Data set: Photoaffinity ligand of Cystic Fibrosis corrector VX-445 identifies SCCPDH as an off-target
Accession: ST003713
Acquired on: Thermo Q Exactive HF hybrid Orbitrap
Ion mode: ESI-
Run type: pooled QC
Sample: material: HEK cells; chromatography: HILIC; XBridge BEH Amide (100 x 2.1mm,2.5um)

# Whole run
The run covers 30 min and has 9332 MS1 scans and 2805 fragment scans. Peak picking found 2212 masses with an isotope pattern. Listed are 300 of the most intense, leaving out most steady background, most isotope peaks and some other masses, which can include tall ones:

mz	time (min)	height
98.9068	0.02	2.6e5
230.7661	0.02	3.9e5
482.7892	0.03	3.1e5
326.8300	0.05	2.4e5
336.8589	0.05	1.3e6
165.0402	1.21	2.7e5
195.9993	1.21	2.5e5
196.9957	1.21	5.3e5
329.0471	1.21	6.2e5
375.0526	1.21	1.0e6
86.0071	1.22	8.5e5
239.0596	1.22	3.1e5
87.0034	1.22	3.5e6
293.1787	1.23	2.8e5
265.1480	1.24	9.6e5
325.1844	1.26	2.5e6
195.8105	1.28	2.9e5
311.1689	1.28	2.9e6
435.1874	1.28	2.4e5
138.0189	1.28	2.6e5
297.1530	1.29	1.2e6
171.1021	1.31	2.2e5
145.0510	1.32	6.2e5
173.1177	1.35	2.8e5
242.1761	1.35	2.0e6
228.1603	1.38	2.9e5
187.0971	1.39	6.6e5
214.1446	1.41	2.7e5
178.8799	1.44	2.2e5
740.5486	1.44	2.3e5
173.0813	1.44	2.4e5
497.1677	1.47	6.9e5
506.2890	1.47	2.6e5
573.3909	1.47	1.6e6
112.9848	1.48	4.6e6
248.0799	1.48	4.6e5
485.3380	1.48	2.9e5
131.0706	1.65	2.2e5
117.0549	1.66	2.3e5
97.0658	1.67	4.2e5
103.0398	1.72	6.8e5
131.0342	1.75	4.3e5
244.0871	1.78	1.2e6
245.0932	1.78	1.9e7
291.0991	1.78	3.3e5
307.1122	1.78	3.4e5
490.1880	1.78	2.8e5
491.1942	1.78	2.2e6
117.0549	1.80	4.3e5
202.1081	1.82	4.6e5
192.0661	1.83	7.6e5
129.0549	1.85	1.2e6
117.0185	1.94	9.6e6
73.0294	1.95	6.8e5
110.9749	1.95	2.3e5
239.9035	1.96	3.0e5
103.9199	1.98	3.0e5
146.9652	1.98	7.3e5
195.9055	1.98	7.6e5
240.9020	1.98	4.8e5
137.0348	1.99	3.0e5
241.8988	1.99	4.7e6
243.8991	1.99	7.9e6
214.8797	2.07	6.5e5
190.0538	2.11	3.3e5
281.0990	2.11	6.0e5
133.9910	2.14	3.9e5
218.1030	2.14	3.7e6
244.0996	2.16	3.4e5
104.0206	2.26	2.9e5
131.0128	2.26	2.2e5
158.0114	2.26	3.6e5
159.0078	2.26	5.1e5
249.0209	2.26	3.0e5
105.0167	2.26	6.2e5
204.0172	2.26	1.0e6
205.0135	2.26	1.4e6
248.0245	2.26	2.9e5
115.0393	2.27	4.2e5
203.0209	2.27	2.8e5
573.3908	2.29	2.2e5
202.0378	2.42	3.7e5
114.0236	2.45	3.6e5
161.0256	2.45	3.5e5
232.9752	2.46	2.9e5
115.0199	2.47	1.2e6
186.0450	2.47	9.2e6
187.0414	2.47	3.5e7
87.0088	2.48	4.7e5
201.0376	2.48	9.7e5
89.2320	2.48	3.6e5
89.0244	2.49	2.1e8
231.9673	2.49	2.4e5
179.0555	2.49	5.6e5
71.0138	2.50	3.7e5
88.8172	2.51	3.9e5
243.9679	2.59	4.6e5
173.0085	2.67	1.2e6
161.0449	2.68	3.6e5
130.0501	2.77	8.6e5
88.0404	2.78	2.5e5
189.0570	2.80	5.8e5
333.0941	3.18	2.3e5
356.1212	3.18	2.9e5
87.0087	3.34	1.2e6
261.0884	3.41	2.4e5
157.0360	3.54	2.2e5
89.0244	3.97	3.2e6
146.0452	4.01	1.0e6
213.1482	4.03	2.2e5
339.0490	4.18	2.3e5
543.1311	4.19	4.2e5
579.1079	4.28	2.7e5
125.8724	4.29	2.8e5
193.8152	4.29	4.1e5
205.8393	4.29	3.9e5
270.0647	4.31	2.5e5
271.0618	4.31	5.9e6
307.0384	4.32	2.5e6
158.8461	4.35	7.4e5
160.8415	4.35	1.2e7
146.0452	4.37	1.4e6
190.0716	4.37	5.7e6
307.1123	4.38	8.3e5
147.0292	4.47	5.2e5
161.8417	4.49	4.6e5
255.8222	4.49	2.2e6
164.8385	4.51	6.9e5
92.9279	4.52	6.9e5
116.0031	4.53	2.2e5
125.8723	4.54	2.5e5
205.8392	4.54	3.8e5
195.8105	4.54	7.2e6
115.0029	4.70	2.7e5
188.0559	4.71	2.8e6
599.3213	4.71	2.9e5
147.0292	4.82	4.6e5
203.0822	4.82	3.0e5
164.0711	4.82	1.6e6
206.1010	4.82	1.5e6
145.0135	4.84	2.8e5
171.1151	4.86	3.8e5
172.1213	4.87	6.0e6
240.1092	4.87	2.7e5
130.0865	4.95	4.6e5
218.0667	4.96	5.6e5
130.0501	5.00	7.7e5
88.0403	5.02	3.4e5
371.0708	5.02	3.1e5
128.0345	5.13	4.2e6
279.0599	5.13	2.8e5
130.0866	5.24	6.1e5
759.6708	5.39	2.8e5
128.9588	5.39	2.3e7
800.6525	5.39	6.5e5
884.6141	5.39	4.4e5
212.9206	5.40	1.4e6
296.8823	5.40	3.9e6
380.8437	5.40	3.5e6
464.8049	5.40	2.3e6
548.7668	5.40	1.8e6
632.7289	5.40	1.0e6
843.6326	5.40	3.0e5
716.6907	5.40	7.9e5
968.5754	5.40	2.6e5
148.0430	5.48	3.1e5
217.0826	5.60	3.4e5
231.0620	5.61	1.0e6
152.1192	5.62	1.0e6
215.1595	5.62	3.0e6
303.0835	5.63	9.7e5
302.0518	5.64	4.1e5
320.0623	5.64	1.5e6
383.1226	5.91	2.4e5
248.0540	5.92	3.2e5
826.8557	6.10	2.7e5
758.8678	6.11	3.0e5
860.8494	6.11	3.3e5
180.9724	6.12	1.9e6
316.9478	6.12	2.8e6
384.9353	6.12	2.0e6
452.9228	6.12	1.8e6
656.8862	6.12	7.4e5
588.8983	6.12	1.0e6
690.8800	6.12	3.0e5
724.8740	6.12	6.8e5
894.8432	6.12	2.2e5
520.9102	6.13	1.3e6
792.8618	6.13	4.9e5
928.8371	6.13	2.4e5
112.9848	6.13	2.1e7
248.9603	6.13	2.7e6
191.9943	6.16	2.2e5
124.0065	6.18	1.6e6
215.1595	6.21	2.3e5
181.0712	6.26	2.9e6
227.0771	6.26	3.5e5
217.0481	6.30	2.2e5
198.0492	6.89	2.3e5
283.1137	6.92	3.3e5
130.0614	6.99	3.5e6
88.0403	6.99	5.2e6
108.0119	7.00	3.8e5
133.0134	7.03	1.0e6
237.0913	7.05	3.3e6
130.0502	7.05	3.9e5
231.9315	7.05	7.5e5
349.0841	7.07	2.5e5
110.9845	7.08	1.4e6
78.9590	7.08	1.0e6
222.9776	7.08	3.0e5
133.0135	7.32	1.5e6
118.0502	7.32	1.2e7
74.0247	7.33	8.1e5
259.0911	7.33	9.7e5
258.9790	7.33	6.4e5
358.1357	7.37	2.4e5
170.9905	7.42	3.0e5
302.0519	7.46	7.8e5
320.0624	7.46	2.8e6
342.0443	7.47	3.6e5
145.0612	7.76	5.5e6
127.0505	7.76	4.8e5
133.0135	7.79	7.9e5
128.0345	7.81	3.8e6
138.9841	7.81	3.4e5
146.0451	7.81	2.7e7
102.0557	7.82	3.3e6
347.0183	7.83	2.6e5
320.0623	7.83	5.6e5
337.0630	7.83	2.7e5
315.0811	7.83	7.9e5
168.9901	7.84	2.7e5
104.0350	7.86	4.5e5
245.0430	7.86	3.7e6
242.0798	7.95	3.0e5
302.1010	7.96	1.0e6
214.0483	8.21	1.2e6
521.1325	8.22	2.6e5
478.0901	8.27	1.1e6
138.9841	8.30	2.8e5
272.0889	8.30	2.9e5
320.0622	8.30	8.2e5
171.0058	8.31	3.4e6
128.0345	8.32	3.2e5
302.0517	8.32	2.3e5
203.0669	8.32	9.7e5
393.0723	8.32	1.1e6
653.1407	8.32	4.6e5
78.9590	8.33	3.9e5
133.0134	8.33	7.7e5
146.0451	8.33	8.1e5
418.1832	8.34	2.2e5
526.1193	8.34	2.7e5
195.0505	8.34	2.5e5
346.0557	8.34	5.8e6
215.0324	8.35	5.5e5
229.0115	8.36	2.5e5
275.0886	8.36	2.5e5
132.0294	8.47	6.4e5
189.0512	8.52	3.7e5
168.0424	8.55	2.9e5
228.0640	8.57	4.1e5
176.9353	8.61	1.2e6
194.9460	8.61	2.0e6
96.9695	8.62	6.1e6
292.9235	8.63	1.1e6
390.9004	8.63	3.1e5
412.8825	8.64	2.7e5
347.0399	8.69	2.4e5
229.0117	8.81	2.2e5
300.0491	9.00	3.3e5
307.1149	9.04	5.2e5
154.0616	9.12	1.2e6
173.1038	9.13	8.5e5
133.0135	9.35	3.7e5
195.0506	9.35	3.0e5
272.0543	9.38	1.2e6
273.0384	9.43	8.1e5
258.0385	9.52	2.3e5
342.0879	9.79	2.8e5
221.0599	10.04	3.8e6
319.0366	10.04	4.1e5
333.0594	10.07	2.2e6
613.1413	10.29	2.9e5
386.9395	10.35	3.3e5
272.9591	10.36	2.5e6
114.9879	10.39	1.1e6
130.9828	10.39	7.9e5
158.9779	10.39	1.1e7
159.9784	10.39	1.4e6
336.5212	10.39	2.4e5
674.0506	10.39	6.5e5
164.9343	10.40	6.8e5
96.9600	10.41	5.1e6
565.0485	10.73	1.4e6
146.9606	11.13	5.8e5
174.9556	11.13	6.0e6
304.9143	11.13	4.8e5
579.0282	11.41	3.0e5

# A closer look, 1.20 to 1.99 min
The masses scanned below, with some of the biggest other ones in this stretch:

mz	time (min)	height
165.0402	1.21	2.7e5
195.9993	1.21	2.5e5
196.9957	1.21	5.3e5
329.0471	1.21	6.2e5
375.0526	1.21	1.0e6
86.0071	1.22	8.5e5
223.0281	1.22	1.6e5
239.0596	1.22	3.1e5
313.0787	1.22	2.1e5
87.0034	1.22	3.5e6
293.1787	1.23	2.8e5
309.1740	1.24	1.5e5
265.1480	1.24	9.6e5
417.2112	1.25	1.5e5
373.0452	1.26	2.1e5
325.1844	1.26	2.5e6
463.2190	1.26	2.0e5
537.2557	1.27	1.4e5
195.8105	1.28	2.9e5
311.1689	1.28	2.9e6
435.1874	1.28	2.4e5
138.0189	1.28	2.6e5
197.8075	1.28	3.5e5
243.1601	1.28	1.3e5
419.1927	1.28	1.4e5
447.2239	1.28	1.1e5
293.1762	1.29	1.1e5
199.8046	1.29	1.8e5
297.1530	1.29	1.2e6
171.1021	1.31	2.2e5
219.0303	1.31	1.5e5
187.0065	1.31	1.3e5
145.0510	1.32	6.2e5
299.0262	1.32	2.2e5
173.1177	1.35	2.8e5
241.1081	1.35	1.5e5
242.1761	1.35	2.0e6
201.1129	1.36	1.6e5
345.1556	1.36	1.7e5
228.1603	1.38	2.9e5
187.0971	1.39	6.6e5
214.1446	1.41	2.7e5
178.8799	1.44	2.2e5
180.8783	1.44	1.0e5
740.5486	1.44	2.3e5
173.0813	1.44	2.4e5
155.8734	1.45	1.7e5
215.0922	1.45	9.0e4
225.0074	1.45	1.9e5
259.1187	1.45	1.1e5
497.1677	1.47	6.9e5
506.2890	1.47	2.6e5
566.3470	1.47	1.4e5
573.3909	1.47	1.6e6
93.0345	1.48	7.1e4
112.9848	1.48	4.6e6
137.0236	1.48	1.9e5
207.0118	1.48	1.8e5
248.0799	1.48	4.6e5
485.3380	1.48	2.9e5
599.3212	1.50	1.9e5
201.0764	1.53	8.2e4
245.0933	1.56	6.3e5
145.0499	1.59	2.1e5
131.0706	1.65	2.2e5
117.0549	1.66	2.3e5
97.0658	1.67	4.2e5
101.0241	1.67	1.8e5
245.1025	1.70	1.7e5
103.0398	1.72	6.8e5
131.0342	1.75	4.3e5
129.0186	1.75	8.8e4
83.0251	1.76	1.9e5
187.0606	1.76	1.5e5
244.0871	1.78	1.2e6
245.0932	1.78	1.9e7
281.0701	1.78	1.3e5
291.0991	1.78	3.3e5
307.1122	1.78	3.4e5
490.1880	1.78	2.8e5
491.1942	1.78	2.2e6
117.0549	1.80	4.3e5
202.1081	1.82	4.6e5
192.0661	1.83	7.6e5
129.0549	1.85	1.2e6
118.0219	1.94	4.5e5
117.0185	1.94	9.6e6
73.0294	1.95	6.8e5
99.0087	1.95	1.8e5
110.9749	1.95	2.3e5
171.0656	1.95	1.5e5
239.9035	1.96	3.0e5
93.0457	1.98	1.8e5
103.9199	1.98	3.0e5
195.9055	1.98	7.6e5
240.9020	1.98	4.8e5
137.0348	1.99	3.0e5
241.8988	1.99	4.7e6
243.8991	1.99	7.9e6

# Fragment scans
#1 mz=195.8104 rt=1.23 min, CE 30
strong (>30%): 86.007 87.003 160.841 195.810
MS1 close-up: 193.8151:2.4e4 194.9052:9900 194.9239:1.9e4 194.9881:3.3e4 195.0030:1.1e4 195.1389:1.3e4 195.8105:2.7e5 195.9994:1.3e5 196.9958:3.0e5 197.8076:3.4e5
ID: Reads as inorganic or metal-containing ion. A better scan would help confirm this. (p = 0.78)

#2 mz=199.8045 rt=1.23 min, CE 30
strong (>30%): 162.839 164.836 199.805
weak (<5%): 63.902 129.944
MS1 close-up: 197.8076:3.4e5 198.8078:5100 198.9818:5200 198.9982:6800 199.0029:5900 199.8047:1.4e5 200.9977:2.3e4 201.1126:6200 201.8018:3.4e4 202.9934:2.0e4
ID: Reads as inorganic or metal-containing ion. (p = 0.65)

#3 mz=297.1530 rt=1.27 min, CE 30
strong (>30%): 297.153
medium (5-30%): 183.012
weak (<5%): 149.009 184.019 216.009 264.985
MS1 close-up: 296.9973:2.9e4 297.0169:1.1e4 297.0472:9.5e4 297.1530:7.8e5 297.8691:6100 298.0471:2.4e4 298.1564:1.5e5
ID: Reads as metal adduct ion. (p = 0.59)

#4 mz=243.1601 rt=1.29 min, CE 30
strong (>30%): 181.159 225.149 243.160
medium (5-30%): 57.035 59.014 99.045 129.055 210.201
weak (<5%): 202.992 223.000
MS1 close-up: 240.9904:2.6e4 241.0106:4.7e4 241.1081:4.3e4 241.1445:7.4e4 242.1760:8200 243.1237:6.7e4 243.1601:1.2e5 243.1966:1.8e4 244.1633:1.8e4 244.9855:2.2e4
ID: Likely formula C13H24O4 ([M-H]-, ion C13H23O4-). (p = 0.82).
Annotated peaks:
- 57.035 C3H5O-
- 59.014 C2H3O2-
- 99.045 C5H7O2-
- 129.055 C6H9O3-
- 181.159 C12H21O- (loss of CH2O3)
- 225.149 C13H21O3- (loss of H2O)
- 243.160 C13H23O4- precursor

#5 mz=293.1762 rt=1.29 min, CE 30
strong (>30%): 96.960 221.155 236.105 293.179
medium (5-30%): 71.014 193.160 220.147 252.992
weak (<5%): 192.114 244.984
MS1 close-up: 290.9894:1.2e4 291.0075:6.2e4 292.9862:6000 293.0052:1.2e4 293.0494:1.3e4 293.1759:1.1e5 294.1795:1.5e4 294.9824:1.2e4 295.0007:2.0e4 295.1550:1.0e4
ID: Likely Myristyl sulfate, CCCCCCCCCCCCCCOS(=O)(=O)O or a close isomer (C14H30O4S, [M-H]-). (p = 0.79). Likely class: Organic sulfuric acids and derivatives.
Annotated peaks:
- 71.014 C3H3O2-
- 96.960 HO4S-
- 193.160 C13H21O-
- 221.155 C14H21O2-
- 293.179 C14H29O4S- precursor

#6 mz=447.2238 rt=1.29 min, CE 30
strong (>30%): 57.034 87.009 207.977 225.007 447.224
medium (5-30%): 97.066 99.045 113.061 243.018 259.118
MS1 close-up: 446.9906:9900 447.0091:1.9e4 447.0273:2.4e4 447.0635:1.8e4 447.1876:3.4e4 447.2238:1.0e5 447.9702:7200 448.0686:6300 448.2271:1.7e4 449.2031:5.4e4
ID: No confident formula. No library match. The spectrum may be mixed.

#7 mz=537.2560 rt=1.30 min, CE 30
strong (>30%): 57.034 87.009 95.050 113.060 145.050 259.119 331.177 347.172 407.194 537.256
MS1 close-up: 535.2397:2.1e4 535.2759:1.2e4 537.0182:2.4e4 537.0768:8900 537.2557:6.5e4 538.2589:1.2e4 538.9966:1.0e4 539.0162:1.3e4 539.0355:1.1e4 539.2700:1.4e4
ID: Candidate ion formulas, none certain: C24H41O13-, score 0.59; C28H43O6P2-, score 0.34. Assuming C24H41O13-: assigned ions: 407.194 C18H31O10-, 347.172 C16H27O8-, 331.177 C16H27O7-, 259.119 C12H19O6-, 145.050 C6H9O4-, 113.060 C6H9O2-, 95.050 C6H7O-, 87.009 C3H3O3-, 57.034 C3H5O-. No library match.

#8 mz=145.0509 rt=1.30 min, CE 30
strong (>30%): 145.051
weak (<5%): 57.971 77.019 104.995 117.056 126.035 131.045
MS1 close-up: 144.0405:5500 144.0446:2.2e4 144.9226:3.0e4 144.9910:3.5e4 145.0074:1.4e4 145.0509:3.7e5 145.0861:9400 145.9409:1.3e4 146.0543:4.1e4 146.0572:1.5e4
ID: Ion formula probably C6H9O4-.

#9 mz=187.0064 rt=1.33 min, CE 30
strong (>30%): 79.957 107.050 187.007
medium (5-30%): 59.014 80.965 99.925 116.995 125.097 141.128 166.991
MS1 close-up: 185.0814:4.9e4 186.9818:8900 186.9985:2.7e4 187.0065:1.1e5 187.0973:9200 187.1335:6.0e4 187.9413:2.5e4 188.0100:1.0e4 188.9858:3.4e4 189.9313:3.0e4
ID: Likely formula C7H8O4S ([M-H]-, ion C7H7O4S-). (p = 0.93). Likely class: Organic sulfuric acids and derivatives. A better scan would help confirm this.
Annotated peaks:
- 59.014 C2H3O2-
- 80.965 HO3S-
- 107.050 C7H7O- (loss of SO3)
- 187.007 C7H7O4S- precursor
Chance of each structure for C7H8O4S [M-H]-:
- o-cresol sulfate, Cc1ccccc1OS(=O)(=O)O, p=9%
- p-Cresol sulfate, Cc1ccc(OS(=O)(=O)O)cc1, p=8%
- (3-methylphenyl) hydrogen sulfate, Cc1cccc(OS(=O)(=O)O)c1, p=4%
- something else, p=79%

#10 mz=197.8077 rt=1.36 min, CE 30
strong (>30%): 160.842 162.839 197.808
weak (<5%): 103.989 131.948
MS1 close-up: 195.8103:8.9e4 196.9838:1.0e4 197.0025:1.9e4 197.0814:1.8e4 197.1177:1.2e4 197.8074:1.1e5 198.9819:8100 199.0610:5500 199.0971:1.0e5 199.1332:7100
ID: Reads as inorganic or metal-containing ion. (p = 0.65)

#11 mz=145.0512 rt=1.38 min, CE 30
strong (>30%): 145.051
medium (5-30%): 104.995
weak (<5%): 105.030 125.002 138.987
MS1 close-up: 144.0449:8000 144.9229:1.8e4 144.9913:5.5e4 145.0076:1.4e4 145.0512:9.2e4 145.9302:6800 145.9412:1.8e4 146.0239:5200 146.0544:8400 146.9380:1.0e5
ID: Ion formula C6H9O4-; adduct and structure open. A better scan would help confirm this.

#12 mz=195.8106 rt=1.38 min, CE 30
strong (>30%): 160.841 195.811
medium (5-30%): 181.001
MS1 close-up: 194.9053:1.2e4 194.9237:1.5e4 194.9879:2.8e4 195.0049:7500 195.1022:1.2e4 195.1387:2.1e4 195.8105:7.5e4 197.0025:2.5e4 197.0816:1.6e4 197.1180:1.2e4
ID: Reads as inorganic or metal-containing ion. (p = 0.80)

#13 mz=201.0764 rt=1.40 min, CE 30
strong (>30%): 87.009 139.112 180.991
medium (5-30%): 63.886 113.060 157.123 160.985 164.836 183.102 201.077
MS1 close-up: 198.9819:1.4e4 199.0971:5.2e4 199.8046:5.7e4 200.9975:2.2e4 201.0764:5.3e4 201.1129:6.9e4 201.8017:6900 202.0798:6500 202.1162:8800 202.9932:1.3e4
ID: Ion formula C9H13O5-; adduct and structure open. A better scan would help confirm this. The spectrum may be mixed.

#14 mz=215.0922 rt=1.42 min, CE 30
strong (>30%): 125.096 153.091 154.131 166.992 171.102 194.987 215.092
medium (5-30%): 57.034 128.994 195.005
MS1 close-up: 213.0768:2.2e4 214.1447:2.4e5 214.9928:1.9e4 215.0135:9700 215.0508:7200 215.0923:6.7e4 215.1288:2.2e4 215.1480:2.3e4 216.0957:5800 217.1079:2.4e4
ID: Ion formula C10H15O5-; adduct and structure open. The spectrum may be mixed.

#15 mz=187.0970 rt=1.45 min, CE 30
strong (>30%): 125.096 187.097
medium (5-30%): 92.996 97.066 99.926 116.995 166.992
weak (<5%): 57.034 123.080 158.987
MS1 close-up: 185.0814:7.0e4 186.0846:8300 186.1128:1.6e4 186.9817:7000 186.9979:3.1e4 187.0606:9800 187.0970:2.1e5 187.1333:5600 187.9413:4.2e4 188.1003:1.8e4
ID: [M-H]- of C9H16O4, probably Azelaic acid, O=C(O)CCCCCCCC(=O)O. (p = 0.88). Likely class: Fatty Acyls.
Annotated peaks:
- 97.066 C6H9O- (loss of C3H6O3)
- 125.096 C8H13O- (loss of CH2O3)
- 187.097 C9H15O4- precursor
Chance of each structure for C9H16O4 [M-H]-:
- Azelaic acid, O=C(O)CCCCCCCC(=O)O, p=88%
- something else, p=12%

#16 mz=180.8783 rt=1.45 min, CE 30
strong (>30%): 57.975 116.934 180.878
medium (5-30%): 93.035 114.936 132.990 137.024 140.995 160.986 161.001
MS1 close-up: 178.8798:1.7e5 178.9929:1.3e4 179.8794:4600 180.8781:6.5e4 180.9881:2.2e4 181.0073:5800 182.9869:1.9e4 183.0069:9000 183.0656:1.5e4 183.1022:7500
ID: Reads as inorganic or metal-containing ion. (p = 0.80)

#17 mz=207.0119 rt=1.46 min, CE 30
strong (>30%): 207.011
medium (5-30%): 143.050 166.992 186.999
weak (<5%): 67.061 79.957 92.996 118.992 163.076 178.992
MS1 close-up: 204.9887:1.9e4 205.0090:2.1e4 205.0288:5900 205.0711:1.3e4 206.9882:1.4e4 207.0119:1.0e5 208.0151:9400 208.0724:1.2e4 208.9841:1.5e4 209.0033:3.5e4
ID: Likely formula C10H8O3S ([M-H]-, ion C10H7O3S-).

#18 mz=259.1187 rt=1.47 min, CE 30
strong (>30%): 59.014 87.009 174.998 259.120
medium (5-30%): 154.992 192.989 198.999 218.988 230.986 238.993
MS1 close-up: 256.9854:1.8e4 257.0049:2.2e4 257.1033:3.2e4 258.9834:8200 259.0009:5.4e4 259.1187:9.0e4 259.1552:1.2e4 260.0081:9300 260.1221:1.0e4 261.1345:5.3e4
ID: Ion formula probably C12H19O6-. (p = 0.82).
Annotated peaks:
- 59.014 C2H3O2-
- 87.009 C3H3O3-
- 259.120 C12H19O6- precursor

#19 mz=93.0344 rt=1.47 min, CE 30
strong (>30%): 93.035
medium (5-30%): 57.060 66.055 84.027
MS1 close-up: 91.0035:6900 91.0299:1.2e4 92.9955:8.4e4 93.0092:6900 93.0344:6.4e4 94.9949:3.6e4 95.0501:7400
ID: Ion formula probably C6H5O-. The spectrum may be mixed.

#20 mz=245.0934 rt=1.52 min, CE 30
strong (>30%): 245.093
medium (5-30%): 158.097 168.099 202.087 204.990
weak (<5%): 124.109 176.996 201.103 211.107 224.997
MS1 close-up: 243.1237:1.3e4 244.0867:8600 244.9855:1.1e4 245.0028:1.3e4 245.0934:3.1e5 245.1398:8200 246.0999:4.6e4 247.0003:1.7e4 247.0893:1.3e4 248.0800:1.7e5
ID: Likely formula C13H14N2O3 ([M-H]-, ion C13H13N2O3-). (p = 0.81).
Annotated peaks:
- 158.097 C11H12N- (loss of C2HNO3)
- 201.103 C12H13N2O- (loss of CO2)
- 202.087 C12H12NO2- (loss of HNCO)
- 245.093 C13H13N2O3- precursor

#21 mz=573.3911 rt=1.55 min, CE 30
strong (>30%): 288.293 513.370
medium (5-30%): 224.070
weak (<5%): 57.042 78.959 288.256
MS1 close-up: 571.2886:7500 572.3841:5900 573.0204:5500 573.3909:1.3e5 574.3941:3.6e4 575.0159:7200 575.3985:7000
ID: Neutral losses: C2H4O2 to 513.370. Candidate ion formulas, none certain: C33H53N2O6-, score 0.40. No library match.

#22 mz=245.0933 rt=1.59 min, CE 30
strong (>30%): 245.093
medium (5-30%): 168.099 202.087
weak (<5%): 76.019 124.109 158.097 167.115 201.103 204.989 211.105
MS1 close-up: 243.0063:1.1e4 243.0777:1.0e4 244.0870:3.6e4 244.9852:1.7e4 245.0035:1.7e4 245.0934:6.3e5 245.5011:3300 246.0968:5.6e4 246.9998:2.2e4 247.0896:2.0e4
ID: Likely formula C13H14N2O3 ([M-H]-, ion C13H13N2O3-). (p = 0.82).
Annotated peaks:
- 158.097 C11H12N- (loss of C2HNO3)
- 201.103 C12H13N2O- (loss of CO2)
- 202.087 C12H12NO2- (loss of HNCO)
- 245.093 C13H13N2O3- precursor

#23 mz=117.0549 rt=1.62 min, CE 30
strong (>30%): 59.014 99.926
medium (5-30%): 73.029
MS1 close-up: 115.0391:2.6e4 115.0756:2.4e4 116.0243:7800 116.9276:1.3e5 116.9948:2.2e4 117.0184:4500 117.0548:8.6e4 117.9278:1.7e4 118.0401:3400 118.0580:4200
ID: Ion formula C5H9O3-; adduct and structure open. The spectrum may be mixed.

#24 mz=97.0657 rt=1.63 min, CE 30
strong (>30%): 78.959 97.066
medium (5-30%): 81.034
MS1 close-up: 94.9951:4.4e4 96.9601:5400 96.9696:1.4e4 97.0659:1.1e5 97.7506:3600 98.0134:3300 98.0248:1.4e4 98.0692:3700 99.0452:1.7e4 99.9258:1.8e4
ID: Ion formula probably C6H9O-. A better scan would help confirm this. Some main peaks are unassigned, so the spectrum may be mixed.

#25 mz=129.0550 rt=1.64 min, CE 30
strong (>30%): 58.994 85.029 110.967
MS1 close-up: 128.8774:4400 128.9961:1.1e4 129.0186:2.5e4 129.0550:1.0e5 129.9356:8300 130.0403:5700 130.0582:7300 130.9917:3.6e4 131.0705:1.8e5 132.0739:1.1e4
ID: Ion formula probably C6H9O3-.

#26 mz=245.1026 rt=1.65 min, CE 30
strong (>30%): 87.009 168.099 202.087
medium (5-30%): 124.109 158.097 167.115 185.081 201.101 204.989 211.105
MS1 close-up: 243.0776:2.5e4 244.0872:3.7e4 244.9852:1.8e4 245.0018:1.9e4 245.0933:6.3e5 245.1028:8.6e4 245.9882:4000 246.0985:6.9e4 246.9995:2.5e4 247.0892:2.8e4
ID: No confident formula. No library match. The spectrum may be mixed.

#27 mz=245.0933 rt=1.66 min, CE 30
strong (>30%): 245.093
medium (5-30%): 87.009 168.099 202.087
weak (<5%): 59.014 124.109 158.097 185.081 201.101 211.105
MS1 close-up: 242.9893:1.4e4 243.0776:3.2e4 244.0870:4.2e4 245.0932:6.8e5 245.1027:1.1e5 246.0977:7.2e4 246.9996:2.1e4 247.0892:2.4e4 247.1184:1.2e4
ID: Likely formula C13H14N2O3 ([M-H]-, ion C13H13N2O3-). (p = 0.80).
Annotated peaks:
- 59.014 C2H3O2-
- 87.009 C3H3O3-
- 158.097 C11H12N- (loss of C2HNO3)
- 201.101 C12H13N2O- (loss of CO2)
- 202.087 C12H12NO2- (loss of HNCO)
- 245.093 C13H13N2O3- precursor

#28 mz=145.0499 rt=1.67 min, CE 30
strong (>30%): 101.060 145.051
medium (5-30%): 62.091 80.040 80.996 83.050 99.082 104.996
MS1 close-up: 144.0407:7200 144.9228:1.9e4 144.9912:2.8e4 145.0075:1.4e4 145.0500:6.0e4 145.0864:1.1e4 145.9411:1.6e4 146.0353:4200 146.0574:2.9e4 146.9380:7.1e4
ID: Ion formula C6H9O4-; adduct and structure open. A better scan would help confirm this. The spectrum may be mixed.

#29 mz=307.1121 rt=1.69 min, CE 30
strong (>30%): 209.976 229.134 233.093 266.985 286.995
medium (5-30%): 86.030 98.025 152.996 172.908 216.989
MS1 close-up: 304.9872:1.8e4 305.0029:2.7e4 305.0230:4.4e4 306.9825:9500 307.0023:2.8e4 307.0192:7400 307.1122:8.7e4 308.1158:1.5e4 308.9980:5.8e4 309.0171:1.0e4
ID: [M-H]- of C15H20N2O3S; best candidate, uncertain: benzylpenilloic acid, CC1(C)SC(CNC(=O)Cc2ccccc2)NC1C(=O)O. Some main peaks are unassigned, so the spectrum may be mixed.

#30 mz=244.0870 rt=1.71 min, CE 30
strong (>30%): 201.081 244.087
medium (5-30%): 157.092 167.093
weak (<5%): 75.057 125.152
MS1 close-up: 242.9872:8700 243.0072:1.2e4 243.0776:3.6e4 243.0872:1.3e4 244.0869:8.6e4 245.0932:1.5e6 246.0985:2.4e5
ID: Neutral losses: HNCO to 201.081. No confident formula. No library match.

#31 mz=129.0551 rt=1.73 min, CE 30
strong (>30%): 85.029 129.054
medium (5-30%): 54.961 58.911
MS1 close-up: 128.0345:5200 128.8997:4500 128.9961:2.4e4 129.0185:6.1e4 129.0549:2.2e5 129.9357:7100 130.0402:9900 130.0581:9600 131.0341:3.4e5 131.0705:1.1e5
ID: Likely formula C6H10O3 ([M-H]-, ion C6H9O3-). (p = 0.79).
Annotated peaks:
- 85.029 C4H5O2- (loss of C2H4O)
- 129.054 C6H9O3- precursor
Chance of each structure for C6H10O3 [M-H]-:
- 2-Oxohexanoic acid, CCCCC(=O)C(=O)O, p=31%
- 4-hydroxy-2-methylidenepentanoic acid, C=C(CC(C)O)C(=O)O, p=4%
- 4-methyl-2-oxopentanoic acid, CC(C)CC(=O)C(=O)O, p=4%
- something else, p=61%

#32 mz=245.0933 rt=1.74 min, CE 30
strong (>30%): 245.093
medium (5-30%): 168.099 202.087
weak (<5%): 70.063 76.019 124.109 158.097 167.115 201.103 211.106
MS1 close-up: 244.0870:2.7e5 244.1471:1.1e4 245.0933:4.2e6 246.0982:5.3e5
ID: Likely formula C13H14N2O3 ([M-H]-, ion C13H13N2O3-). (p = 0.82).
Annotated peaks:
- 158.097 C11H12N- (loss of C2HNO3)
- 201.103 C12H13N2O- (loss of CO2)
- 202.087 C12H12NO2- (loss of HNCO)
- 245.093 C13H13N2O3- precursor

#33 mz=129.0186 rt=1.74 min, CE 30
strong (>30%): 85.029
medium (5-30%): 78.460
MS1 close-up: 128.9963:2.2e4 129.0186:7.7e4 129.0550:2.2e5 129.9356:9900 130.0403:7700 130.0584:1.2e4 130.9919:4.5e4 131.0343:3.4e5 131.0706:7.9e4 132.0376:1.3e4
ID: Likely formula C5H6O4 ([M-H]-, ion C5H5O4-). A better scan would help confirm this. (p = 0.90) The spectrum may be mixed.
Annotated peaks:
- 85.029 C4H5O2- (loss of CO2)
Chance of each structure for C5H6O4 [M-H]-:
- Itaconic acid, C=C(CC(=O)O)C(=O)O, p=11%
- something else, p=89%

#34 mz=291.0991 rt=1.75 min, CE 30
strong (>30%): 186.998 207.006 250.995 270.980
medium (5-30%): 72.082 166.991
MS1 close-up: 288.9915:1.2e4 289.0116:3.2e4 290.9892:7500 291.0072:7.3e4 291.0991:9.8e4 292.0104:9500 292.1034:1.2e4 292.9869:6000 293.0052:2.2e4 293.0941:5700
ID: Elutes with scan 27, and the two masses fit one molecule, C13H14N2O3, as [M-H]- there and [M+HCOO]- here. That would make the ion C14H15N2O5-.

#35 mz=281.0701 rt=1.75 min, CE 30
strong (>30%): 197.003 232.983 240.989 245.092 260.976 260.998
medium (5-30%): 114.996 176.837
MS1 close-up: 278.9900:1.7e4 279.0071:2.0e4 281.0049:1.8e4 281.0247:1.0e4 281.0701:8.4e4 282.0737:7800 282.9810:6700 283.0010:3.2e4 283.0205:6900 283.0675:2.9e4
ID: Comes out with scan 27, and the two masses fit one molecule, C13H14N2O3, as [M-H]- there and [M+Cl]- here. So this ion is probably C13H14ClN2O3-.

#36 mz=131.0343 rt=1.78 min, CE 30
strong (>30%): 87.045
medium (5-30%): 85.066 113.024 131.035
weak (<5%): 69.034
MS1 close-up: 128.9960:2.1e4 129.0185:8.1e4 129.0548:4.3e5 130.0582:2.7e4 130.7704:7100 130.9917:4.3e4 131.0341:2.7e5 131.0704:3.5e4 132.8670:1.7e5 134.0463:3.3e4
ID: [M-H]- of C5H8O4; best candidate, uncertain: Glutaric acid, O=C(O)CCCC(=O)O. (p = 0.65).
Annotated peaks:
- 87.045 C4H7O2- (loss of CO2)
- 113.024 C5H5O3- (loss of H2O)
- 131.035 C5H7O4- precursor
Chance of each structure for C5H8O4 [M-H]-:
- Glutaric acid, O=C(O)CCCC(=O)O, p=65%
- Methylsuccinic acid, CC(CC(=O)O)C(=O)O, p=4%
- 2-hydroxy-2-methyl-3-oxobutanoic acid, CC(=O)C(C)(O)C(=O)O, p=3%
- something else, p=28%

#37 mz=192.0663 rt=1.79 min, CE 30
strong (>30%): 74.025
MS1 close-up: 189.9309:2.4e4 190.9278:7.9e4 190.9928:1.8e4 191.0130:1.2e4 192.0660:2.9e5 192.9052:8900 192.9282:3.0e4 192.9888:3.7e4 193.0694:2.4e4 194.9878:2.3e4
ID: Ion formula probably C10H10NO3-. A better scan would help confirm this. (p = 0.80).
Annotated peaks:
- 74.025 C2H4NO2-
Chance of each structure for C10H11NO3 [M-H]-:
- Phenylacetylglycine, O=C(O)CNC(=O)Cc1ccccc1, p=10%
- something else, p=90%

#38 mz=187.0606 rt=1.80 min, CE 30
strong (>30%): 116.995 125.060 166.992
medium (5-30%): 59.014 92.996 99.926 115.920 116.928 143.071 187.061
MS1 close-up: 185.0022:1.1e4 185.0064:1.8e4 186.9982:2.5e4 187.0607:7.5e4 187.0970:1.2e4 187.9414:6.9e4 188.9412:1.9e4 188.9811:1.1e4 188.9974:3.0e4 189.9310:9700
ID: Likely formula C8H12O5 ([M-H]-, ion C8H11O5-).

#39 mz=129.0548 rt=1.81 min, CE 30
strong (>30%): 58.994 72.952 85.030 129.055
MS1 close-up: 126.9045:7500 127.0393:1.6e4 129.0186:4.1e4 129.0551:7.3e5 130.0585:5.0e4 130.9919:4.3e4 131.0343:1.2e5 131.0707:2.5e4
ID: Ion formula probably C6H9O3-. (p = 0.62).
Annotated peaks:
- 85.030 C4H5O2- (loss of C2H4O)
- 129.055 C6H9O3- precursor
Chance of each structure for C6H10O3 [M-H]-:
- 2-Oxohexanoic acid, CCCCC(=O)C(=O)O, p=31%
- something else, p=69%

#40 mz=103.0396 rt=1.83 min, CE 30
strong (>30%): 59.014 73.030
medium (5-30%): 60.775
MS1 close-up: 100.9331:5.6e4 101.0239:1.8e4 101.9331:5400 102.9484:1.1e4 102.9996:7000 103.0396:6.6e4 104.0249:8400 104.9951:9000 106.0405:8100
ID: Ion formula C4H7O3-; adduct and structure open. A better scan would help confirm this. (p = 0.95).
Annotated peaks:
- 59.014 C2H3O2- (loss of C2H4O)
- 73.030 C3H5O2- (loss of CH2O)

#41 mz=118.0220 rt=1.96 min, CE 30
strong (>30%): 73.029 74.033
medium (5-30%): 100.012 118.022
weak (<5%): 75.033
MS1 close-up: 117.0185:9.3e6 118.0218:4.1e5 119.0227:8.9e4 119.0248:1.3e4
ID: Ion formula probably C4H5O4-. The selected precursor is its M+1 isotope peak.

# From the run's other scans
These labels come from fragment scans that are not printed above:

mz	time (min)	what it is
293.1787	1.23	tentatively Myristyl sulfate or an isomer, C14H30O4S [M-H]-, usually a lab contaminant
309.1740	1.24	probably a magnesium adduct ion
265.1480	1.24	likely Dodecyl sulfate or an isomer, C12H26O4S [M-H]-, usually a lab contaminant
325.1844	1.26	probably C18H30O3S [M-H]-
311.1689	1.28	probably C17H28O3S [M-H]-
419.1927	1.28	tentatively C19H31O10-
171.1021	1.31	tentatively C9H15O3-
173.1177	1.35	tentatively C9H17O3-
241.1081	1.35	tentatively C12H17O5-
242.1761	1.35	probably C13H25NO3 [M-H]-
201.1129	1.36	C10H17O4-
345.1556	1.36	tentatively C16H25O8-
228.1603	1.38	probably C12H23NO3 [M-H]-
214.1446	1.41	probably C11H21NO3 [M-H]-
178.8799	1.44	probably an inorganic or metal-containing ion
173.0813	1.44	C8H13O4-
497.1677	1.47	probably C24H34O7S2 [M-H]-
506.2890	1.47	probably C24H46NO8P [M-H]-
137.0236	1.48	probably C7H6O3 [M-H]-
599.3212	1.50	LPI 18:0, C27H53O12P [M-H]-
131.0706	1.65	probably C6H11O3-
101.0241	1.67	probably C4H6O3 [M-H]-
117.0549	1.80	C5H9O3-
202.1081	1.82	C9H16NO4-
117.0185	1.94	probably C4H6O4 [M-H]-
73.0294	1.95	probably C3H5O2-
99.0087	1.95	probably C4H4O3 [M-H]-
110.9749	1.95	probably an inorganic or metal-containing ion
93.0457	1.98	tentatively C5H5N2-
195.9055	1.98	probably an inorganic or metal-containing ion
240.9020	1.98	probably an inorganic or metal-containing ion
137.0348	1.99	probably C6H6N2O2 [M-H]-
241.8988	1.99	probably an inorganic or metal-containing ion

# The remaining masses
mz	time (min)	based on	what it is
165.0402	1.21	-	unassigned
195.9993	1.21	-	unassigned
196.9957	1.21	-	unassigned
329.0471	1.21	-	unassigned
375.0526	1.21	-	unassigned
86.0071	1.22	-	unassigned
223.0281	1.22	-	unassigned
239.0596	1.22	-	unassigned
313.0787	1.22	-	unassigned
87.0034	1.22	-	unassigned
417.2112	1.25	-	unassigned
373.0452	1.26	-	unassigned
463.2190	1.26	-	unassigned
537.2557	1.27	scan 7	unassigned
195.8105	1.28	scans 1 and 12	probably an inorganic or metal-containing ion
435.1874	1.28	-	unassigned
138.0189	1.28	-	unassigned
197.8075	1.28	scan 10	probably an inorganic or metal-containing ion
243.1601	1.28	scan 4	probably C13H24O4 [M-H]-
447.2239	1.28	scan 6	unassigned
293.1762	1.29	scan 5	likely Myristyl sulfate or an isomer, C14H30O4S [M-H]-, usually a lab contaminant
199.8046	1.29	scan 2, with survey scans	probably an isotope peak of 197.8075
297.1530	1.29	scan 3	probably a metal adduct ion
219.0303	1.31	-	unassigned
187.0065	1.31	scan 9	probably C7H8O4S [M-H]-
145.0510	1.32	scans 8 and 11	tentatively C6H9O4-
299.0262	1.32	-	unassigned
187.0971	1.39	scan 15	likely Azelaic acid, C9H16O4 [M-H]-
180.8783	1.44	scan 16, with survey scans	probably an isotope peak of 178.8799
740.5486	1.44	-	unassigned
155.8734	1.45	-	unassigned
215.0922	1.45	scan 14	probably C10H15O5- (the spectrum may be mixed)
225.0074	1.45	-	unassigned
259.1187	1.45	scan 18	tentatively C12H19O6-
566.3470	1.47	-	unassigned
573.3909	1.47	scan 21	unassigned
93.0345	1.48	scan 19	tentatively C6H5O- (the spectrum may be mixed)
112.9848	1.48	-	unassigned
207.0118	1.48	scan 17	probably C10H8O3S [M-H]-
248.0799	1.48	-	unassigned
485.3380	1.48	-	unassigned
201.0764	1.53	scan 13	probably C9H13O5- (the spectrum may be mixed)
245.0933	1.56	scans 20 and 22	probably C13H14N2O3 [M-H]-
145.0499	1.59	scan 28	probably C6H9O4- (the spectrum may be mixed)
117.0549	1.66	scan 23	probably C5H9O3- (the spectrum may be mixed)
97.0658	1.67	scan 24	tentatively C6H9O- (the spectrum may be mixed)
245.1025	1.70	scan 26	unassigned
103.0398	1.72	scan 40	probably C4H7O3-
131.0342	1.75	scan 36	tentatively Glutaric acid, C5H8O4 [M-H]-
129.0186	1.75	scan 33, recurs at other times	probably C5H6O4 [M-H]- (the spectrum may be mixed) (perhaps background, or a peak's tail)
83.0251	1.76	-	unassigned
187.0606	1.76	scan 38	probably C8H12O5 [M-H]-
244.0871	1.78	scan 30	unassigned
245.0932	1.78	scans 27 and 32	probably C13H14N2O3 [M-H]-
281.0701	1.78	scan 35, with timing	probably [M+Cl]- of the molecule that gives 245.0932 (C13H14N2O3)
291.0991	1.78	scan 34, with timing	probably [M+HCOO]- of the molecule that gives 245.0932 (C13H14N2O3)
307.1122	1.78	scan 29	tentatively benzylpenilloic acid, C15H20N2O3S [M-H]- (the spectrum may be mixed)
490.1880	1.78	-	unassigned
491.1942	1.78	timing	probably [2M-H]- of the molecule that gives 245.0932 (C13H14N2O3)
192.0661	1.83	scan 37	tentatively C10H10NO3-
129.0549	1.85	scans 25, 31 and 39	probably C6H10O3 [M-H]-
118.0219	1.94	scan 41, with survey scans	probably an isotope peak of 117.0185
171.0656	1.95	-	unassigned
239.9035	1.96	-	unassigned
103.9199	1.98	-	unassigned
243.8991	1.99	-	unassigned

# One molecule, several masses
- At 1.78 min, 4 masses probably come from one molecule, C13H14N2O3: 245.0932 [M-H]-, 291.0991 [M+HCOO]-, 281.0701 [M+Cl]- and 491.1942 [2M-H]-.